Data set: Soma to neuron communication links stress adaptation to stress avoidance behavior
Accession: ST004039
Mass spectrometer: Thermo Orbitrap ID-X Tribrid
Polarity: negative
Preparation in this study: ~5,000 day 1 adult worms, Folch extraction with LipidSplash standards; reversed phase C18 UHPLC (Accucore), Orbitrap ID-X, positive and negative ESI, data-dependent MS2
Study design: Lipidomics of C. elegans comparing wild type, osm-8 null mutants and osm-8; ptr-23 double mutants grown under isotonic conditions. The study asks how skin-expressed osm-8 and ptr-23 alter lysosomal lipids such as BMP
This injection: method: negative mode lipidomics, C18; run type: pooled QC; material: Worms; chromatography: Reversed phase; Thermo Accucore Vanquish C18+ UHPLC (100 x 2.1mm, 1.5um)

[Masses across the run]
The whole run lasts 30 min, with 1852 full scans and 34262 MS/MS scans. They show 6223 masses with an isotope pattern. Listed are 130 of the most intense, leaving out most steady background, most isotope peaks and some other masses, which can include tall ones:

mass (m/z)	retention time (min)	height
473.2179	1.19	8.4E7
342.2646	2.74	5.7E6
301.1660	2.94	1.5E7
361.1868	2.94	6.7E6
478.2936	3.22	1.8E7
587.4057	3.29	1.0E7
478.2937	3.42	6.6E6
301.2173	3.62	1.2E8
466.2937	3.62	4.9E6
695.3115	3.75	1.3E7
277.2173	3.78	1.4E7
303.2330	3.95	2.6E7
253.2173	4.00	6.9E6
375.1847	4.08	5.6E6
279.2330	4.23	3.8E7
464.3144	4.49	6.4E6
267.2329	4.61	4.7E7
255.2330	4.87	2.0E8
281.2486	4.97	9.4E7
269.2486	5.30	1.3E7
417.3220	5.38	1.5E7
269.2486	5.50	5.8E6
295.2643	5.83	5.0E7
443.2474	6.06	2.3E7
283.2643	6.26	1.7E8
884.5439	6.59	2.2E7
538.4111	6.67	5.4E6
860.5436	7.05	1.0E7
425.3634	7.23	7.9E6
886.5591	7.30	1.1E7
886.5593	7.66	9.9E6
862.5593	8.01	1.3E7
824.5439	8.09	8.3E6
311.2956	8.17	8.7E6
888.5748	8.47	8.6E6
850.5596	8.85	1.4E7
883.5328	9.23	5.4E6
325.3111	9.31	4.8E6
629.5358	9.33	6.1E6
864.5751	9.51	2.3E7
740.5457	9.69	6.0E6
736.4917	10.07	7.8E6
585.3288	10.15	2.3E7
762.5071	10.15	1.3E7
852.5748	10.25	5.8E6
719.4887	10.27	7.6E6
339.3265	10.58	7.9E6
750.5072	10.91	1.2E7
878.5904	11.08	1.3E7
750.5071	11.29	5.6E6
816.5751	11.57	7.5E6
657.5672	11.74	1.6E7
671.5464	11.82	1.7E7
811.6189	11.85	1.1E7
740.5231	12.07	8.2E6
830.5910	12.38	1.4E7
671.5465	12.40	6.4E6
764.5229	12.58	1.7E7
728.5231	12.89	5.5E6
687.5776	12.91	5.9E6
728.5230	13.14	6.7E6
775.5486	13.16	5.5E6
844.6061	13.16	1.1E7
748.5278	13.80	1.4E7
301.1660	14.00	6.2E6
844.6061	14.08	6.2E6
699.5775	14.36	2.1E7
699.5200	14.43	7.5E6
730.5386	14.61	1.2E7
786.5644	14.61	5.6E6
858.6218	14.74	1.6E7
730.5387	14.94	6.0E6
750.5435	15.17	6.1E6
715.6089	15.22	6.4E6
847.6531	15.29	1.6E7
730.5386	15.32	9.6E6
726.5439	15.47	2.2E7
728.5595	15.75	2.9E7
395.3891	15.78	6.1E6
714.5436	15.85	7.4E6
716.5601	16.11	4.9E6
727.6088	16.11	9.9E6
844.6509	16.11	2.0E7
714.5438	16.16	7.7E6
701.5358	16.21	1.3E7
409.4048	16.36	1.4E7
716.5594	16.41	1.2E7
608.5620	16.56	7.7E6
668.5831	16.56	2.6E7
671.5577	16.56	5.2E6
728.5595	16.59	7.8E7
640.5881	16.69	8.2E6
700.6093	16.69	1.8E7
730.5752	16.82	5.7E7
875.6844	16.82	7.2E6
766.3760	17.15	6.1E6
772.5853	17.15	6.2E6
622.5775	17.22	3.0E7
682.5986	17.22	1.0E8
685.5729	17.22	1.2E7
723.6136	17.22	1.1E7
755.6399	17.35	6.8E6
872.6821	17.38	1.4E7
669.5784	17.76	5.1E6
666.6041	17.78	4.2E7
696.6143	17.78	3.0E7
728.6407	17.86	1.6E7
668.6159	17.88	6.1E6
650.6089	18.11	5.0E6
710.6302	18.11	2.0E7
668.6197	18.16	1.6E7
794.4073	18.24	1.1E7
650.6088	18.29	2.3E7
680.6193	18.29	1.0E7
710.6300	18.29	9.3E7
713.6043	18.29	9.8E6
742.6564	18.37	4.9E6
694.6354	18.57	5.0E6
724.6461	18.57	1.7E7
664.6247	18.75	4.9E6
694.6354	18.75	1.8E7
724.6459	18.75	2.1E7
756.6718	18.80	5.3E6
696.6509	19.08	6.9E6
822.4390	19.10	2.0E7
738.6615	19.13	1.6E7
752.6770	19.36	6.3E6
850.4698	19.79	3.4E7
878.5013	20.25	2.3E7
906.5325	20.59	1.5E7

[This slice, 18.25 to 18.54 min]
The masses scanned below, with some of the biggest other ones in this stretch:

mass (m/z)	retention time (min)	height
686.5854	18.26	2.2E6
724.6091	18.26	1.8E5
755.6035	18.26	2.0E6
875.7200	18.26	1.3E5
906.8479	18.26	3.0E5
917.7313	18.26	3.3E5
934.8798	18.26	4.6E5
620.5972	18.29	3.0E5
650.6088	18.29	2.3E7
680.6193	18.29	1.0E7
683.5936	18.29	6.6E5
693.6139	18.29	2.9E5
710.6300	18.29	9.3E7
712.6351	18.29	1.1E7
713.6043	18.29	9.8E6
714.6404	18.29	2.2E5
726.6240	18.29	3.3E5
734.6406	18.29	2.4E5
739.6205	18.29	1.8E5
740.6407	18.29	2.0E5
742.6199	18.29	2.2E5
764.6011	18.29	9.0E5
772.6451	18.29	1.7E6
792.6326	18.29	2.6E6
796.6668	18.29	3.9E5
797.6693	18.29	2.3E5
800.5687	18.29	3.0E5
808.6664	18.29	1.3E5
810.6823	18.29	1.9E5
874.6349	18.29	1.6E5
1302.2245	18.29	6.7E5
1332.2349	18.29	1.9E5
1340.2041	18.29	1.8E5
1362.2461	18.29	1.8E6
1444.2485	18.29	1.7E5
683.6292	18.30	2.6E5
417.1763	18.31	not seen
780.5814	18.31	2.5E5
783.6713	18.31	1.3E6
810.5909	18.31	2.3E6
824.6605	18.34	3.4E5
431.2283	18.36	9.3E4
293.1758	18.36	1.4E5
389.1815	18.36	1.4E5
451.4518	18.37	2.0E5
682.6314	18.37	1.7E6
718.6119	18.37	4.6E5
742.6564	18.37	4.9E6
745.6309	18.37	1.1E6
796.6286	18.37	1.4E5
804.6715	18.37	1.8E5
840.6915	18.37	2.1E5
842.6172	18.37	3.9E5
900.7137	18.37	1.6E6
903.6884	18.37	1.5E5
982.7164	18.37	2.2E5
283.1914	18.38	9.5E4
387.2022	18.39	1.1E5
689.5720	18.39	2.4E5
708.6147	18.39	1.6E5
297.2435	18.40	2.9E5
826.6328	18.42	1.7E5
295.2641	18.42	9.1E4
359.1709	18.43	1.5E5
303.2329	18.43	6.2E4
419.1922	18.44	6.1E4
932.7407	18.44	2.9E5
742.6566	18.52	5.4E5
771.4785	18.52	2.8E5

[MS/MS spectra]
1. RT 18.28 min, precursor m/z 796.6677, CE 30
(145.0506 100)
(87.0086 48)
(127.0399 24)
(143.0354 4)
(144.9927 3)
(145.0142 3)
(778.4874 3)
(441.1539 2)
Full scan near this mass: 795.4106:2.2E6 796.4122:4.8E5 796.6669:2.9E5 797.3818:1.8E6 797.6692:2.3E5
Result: No formula scored well. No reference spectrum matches. The spectrum may be mixed.

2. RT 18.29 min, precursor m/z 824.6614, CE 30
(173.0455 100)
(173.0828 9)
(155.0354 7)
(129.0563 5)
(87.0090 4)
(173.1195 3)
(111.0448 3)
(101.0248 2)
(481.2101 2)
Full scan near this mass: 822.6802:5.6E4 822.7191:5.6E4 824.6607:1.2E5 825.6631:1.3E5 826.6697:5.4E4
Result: No formula scored well. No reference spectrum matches.

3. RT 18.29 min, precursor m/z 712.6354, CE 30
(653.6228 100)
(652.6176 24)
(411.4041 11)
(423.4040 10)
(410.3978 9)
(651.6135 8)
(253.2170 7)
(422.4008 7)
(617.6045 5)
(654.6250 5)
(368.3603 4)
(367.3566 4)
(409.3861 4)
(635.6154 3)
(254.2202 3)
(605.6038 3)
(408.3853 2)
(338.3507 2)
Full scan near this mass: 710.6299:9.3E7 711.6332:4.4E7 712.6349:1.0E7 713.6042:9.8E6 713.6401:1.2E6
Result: Candidate ion formulas, none certain: C45H82N3O3- 0.55. The first would be C45H83N3O3 as [M-H]-. If C45H82N3O3-: assigned ions: 422.4008 C27H52NO2-, 253.2170 C16H29O2-. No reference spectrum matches.

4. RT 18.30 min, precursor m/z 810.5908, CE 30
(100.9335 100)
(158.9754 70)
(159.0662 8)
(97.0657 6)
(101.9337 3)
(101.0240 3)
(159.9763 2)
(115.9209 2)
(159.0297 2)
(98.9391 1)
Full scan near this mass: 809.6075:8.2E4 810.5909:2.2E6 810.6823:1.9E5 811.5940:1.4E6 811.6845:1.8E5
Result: No formula scored well. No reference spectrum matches.

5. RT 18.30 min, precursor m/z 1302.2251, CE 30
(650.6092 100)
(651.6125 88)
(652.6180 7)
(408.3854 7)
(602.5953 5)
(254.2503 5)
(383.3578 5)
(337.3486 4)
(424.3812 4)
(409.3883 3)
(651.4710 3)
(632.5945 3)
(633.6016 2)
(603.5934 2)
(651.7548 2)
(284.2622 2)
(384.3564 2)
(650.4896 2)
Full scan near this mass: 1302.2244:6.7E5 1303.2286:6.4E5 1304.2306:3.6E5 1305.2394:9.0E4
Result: The ion is C82H161N2O8-. Another ion of the same compound would help confirm this. Some main peaks are unassigned, so the spectrum may be mixed.

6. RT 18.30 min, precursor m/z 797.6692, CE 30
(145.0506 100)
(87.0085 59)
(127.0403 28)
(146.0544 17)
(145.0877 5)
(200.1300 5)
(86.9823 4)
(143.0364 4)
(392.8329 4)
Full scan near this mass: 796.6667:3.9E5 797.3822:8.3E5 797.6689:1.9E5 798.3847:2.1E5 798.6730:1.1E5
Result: No formula scored well. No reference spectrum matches. The spectrum may be mixed.

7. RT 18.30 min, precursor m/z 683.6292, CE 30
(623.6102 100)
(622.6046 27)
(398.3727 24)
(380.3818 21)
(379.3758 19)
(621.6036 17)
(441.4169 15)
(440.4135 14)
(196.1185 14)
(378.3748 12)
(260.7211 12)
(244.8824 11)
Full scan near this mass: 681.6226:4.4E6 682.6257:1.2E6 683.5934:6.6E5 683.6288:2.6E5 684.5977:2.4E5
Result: Losses from the precursor: C2H4O2 to 623.6102. Candidate ion formulas, none certain: C41H83N2O5- 0.18. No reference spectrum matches. The spectrum may be mixed.

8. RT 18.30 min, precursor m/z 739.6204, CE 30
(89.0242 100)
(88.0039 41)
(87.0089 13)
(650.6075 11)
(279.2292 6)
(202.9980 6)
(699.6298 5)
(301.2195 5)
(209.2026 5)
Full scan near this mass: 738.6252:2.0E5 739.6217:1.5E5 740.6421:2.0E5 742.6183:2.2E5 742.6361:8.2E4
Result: Candidate ion formulas, none certain: C43H83N2O7- 0.52. If C43H83N2O7-: peaks explained: 650.6075 C41H80NO4-, 279.2292 C13H31N2O4-, 209.2026 C13H25N2-, 89.0242 C3H5O3-, 88.0039 C2H2NO3-, 87.0089 C3H3O3-. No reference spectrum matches.

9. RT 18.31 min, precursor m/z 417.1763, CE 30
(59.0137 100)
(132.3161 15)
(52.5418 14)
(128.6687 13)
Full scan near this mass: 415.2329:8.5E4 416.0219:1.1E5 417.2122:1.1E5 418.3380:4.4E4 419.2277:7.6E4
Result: The ion is C19H29O10-. A better scan would help confirm this.
Assigned peaks:
  59.0137 C2H3O2-

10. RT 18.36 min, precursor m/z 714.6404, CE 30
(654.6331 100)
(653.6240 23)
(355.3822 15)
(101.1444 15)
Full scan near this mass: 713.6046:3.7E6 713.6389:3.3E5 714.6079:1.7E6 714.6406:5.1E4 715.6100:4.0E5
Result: Best ion formula, uncertain: C43H86NO6-. The selected precursor is its M+2 isotope peak. The spectrum may be mixed.

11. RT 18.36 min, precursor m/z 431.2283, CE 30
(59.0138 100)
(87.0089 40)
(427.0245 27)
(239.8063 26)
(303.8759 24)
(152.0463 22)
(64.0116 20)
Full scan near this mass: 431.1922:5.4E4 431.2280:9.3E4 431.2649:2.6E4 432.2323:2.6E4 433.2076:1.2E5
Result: The ion is C21H35O9-. A better scan would help confirm this.
Assigned peaks:
  59.0138 C2H3O2-
  87.0089 C3H3O3-

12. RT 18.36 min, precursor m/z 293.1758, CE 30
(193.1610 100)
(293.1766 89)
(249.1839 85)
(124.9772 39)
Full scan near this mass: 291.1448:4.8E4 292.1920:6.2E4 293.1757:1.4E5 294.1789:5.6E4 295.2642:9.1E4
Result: Likely formula C17H26O4 ([M-H]-, ion C17H25O4-).

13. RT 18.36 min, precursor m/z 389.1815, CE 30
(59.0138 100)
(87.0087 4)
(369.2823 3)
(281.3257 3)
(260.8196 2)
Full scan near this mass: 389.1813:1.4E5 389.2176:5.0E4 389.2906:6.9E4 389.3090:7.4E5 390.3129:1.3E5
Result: Best ion formula, uncertain: C18H29O9-. The spectrum may be mixed.
Assigned peaks:
  59.0138 C2H3O2-

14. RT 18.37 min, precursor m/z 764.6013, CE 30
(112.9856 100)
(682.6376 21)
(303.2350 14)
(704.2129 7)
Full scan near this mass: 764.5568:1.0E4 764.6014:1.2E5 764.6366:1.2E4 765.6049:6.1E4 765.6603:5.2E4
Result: Likely the lipid Cer 41:1;O3 (C41H81NO4, [M+CF3COO]-). Another ion of the same compound would help confirm this.
Assigned peaks:
  112.9856 C2F3O2-
  303.2350 C17H32FO3-

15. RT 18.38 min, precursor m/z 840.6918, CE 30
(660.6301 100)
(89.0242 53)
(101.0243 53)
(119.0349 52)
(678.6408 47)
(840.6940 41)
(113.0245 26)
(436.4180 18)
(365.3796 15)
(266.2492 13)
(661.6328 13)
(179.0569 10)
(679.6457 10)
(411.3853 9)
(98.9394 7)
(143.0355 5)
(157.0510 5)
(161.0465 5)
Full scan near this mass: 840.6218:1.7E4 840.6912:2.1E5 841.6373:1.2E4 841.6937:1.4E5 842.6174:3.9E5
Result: Likely formula C49H95NO9 ([M-H]-, ion C49H94NO9-).
Assigned peaks:
  89.0242 C3H5O3-
  101.0243 C4H5O3-
  113.0245 C5H5O3-
  119.0349 C4H7O4-
  143.0355 C6H7O4-
  157.0510 C7H9O4-
  161.0465 C6H9O5-
  179.0569 C6H11O6-
  266.2492 C17H32NO-
  365.3796 C25H49O-
  411.3853 C26H51O3-
  660.6301 C43H82NO3-
  678.6408 C43H84NO4-
  840.6940 C49H94NO9- (precursor)

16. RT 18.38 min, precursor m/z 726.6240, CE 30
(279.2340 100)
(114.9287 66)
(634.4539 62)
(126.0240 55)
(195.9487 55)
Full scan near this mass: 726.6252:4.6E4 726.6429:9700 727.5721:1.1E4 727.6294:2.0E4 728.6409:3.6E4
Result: Best ion formula, uncertain: C43H84NO7-. A better scan would help confirm this. Some main peaks are unassigned, so the spectrum may be mixed.

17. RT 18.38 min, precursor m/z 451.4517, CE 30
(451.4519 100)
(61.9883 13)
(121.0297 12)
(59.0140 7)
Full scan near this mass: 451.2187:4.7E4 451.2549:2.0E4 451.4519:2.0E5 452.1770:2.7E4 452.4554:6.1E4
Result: The ion is C30H59O2-.

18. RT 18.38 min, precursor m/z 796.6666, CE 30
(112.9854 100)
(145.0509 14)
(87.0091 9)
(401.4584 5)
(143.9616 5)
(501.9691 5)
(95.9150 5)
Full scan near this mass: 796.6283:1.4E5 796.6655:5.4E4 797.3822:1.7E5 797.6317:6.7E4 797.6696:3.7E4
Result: No formula scored well. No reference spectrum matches. The spectrum may be mixed.

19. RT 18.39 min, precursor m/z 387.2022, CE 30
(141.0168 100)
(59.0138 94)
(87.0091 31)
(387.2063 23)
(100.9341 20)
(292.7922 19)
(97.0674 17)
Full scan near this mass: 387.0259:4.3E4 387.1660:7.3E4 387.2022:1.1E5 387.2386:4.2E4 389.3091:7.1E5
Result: Best ion formula, uncertain: C19H31O8-. A better scan would help confirm this. Some main peaks are unassigned, so the spectrum may be mixed. The spectrum may be mixed.

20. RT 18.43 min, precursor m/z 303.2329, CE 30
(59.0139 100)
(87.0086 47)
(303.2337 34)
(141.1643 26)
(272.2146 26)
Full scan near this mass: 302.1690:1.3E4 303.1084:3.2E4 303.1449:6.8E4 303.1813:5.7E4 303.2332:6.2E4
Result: Best ion formula, uncertain: C20H31O2-. Possibly formed in the source. The spectrum may be mixed.
Assigned peaks:
  59.0139 C2H3O2-
  141.1643 C10H21-
  272.2146 C19H28O-•
  303.2337 C20H31O2- (precursor)

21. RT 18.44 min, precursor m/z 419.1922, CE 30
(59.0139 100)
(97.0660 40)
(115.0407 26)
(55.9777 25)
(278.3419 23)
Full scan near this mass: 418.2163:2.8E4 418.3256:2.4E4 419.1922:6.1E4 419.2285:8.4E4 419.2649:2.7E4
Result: Best ion formula, uncertain: C19H31O10-. A better scan would help confirm this. The spectrum may be mixed.
Assigned peaks:
  59.0139 C2H3O2-
  97.0660 C6H9O-
  115.0407 C5H7O3-

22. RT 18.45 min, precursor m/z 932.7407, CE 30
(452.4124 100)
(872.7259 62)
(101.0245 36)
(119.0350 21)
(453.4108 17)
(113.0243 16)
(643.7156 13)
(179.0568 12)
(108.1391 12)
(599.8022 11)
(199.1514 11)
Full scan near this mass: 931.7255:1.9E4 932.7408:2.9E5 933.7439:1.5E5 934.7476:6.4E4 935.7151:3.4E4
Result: The ion is C52H102NO12-.

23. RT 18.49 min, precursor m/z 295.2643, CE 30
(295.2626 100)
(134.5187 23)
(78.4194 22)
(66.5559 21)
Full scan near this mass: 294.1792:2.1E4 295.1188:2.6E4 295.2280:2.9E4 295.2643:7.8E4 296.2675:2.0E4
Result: The ion is C19H35O2-. Possibly formed in the source. The spectrum may be mixed.

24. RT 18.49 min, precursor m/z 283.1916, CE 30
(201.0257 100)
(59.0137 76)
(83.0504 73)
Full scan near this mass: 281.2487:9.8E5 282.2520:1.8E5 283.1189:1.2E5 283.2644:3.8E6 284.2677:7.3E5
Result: Best ion formula, uncertain: C16H27O4-. Another ion of the same compound would help confirm this. The spectrum may be mixed.
Assigned peaks:
  59.0137 C2H3O2-
  83.0504 C5H7O-

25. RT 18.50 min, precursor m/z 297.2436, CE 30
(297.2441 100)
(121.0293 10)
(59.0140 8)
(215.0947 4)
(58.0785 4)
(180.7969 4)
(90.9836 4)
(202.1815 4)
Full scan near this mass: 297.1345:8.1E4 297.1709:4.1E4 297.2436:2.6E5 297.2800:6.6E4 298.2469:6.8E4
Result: Best ion formula, uncertain: C18H33O3-. A better scan would help confirm this. The spectrum may be mixed.

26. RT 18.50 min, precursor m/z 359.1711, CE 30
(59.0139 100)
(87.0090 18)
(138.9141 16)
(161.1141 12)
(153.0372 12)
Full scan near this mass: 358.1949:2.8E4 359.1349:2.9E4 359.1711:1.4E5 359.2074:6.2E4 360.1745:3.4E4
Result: Best ion formula, uncertain: C17H27O8-.
Assigned peaks:
  59.0139 C2H3O2-
  87.0090 C3H3O3-

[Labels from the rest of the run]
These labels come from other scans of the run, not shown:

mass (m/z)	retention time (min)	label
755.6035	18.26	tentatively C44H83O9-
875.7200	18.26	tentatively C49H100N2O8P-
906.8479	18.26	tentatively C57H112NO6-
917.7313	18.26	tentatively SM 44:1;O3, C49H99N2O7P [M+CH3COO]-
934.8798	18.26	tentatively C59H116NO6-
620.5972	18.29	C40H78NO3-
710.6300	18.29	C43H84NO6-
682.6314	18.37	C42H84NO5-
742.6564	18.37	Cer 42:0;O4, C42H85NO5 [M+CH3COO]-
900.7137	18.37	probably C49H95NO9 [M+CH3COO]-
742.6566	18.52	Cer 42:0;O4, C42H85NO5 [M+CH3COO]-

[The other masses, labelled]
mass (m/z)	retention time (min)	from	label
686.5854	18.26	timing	probably [M+Cl]- of the molecule that gives 764.6011 (likely Cer 41:1;O3)
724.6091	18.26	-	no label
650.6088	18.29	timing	probably [M-H]- of the molecule that gives 764.6011 (likely Cer 41:1;O3)
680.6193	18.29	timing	probably [M-H]- of the molecule that gives 726.6240 (tentatively C42H83NO5)
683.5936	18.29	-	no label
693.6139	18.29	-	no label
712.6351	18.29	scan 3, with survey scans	probably an isotope peak of 710.6300
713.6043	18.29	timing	probably [M+NO3]- of the molecule that gives 764.6011 (likely Cer 41:1;O3)
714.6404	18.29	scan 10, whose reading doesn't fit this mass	no label
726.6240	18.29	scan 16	tentatively C43H84NO7- (the spectrum may be mixed), which with 680.6193 and 1362.2461 fits [M+HCOO]- of C42H83NO5
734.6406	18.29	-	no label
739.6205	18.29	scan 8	no label
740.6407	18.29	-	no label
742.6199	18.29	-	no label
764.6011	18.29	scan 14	likely Cer 41:1;O3, C41H81NO4 [M+CF3COO]-
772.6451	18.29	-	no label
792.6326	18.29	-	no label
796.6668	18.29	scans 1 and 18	no label
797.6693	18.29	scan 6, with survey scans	probably an isotope peak of 796.6668
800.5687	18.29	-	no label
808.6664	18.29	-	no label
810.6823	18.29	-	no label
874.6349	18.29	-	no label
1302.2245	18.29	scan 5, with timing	probably [2M-H]- of the molecule that gives 764.6011 (likely Cer 41:1;O3)
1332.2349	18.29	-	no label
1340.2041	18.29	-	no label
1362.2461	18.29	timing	probably [2M-H]- of the molecule that gives 726.6240 (tentatively C42H83NO5)
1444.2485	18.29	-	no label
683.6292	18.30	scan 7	no label
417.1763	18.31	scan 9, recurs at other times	probably C19H29O10- (not in the survey scan, so doubtful) (perhaps background, or a peak's tail)
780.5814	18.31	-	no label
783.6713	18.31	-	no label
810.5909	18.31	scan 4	no label
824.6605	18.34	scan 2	no label
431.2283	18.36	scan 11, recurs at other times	probably C21H35O9- (perhaps background, or a peak's tail)
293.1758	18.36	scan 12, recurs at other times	probably C17H26O4 [M-H]- (perhaps background, or a peak's tail)
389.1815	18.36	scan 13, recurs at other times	tentatively C18H29O9- (the spectrum may be mixed) (perhaps background, or a peak's tail)
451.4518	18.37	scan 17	probably C30H59O2-
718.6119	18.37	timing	probably [M+Cl]- of the molecule that gives 742.6564 (Cer 42:0;O4)
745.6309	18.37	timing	probably [M+NO3]- of the molecule that gives 742.6564 (Cer 42:0;O4)
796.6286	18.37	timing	probably [M+CF3COO]- of the molecule that gives 742.6564 (Cer 42:0;O4)
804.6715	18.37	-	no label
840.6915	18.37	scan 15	probably C49H95NO9 [M-H]-
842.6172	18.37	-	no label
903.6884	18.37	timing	probably [M+NO3]- of the molecule that gives 840.6915 (C49H95NO9)
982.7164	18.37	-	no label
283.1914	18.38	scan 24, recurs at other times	tentatively C16H27O4- (the spectrum may be mixed) (perhaps background, or a peak's tail)
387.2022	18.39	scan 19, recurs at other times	tentatively C19H31O8- (the spectrum may be mixed) (perhaps background, or a peak's tail)
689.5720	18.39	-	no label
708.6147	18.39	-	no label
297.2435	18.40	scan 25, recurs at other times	tentatively C18H33O3- (the spectrum may be mixed) (perhaps background, or a peak's tail)
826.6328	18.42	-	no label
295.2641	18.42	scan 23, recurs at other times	probably C19H35O2- (the spectrum may be mixed) (perhaps background, or a peak's tail)
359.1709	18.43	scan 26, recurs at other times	tentatively C17H27O8- (perhaps background, or a peak's tail)
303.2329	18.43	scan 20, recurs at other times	tentatively C20H31O2- (the spectrum may be mixed) (perhaps background, or a peak's tail)
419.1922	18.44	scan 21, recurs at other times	tentatively C19H31O10- (the spectrum may be mixed) (perhaps background, or a peak's tail)
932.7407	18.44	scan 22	probably C52H102NO12-
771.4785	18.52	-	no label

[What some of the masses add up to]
- At 18.29 min, 5 masses probably come from one molecule, likely Cer 41:1;O3 (C41H81NO4): 764.6011 [M+CF3COO]-, 650.6088 [M-H]-, 686.5854 [M+Cl]-, 713.6043 [M+NO3]- and 1302.2245 [2M-H]-.
- At 18.29 min, 3 masses probably come from one molecule, C42H83NO5: 726.6240 [M+HCOO]-, 680.6193 [M-H]- and 1362.2461 [2M-H]-.
- At 18.37 min, 4 masses probably come from one molecule, Cer 42:0;O4 (C42H85NO5): 742.6564 [M+CH3COO]-, 718.6119 [M+Cl]-, 745.6309 [M+NO3]- and 796.6286 [M+CF3COO]-.
- At 18.37 min, 2 masses probably come from one molecule, C49H95NO9: 840.6915 [M-H]- and 903.6884 [M+NO3]-.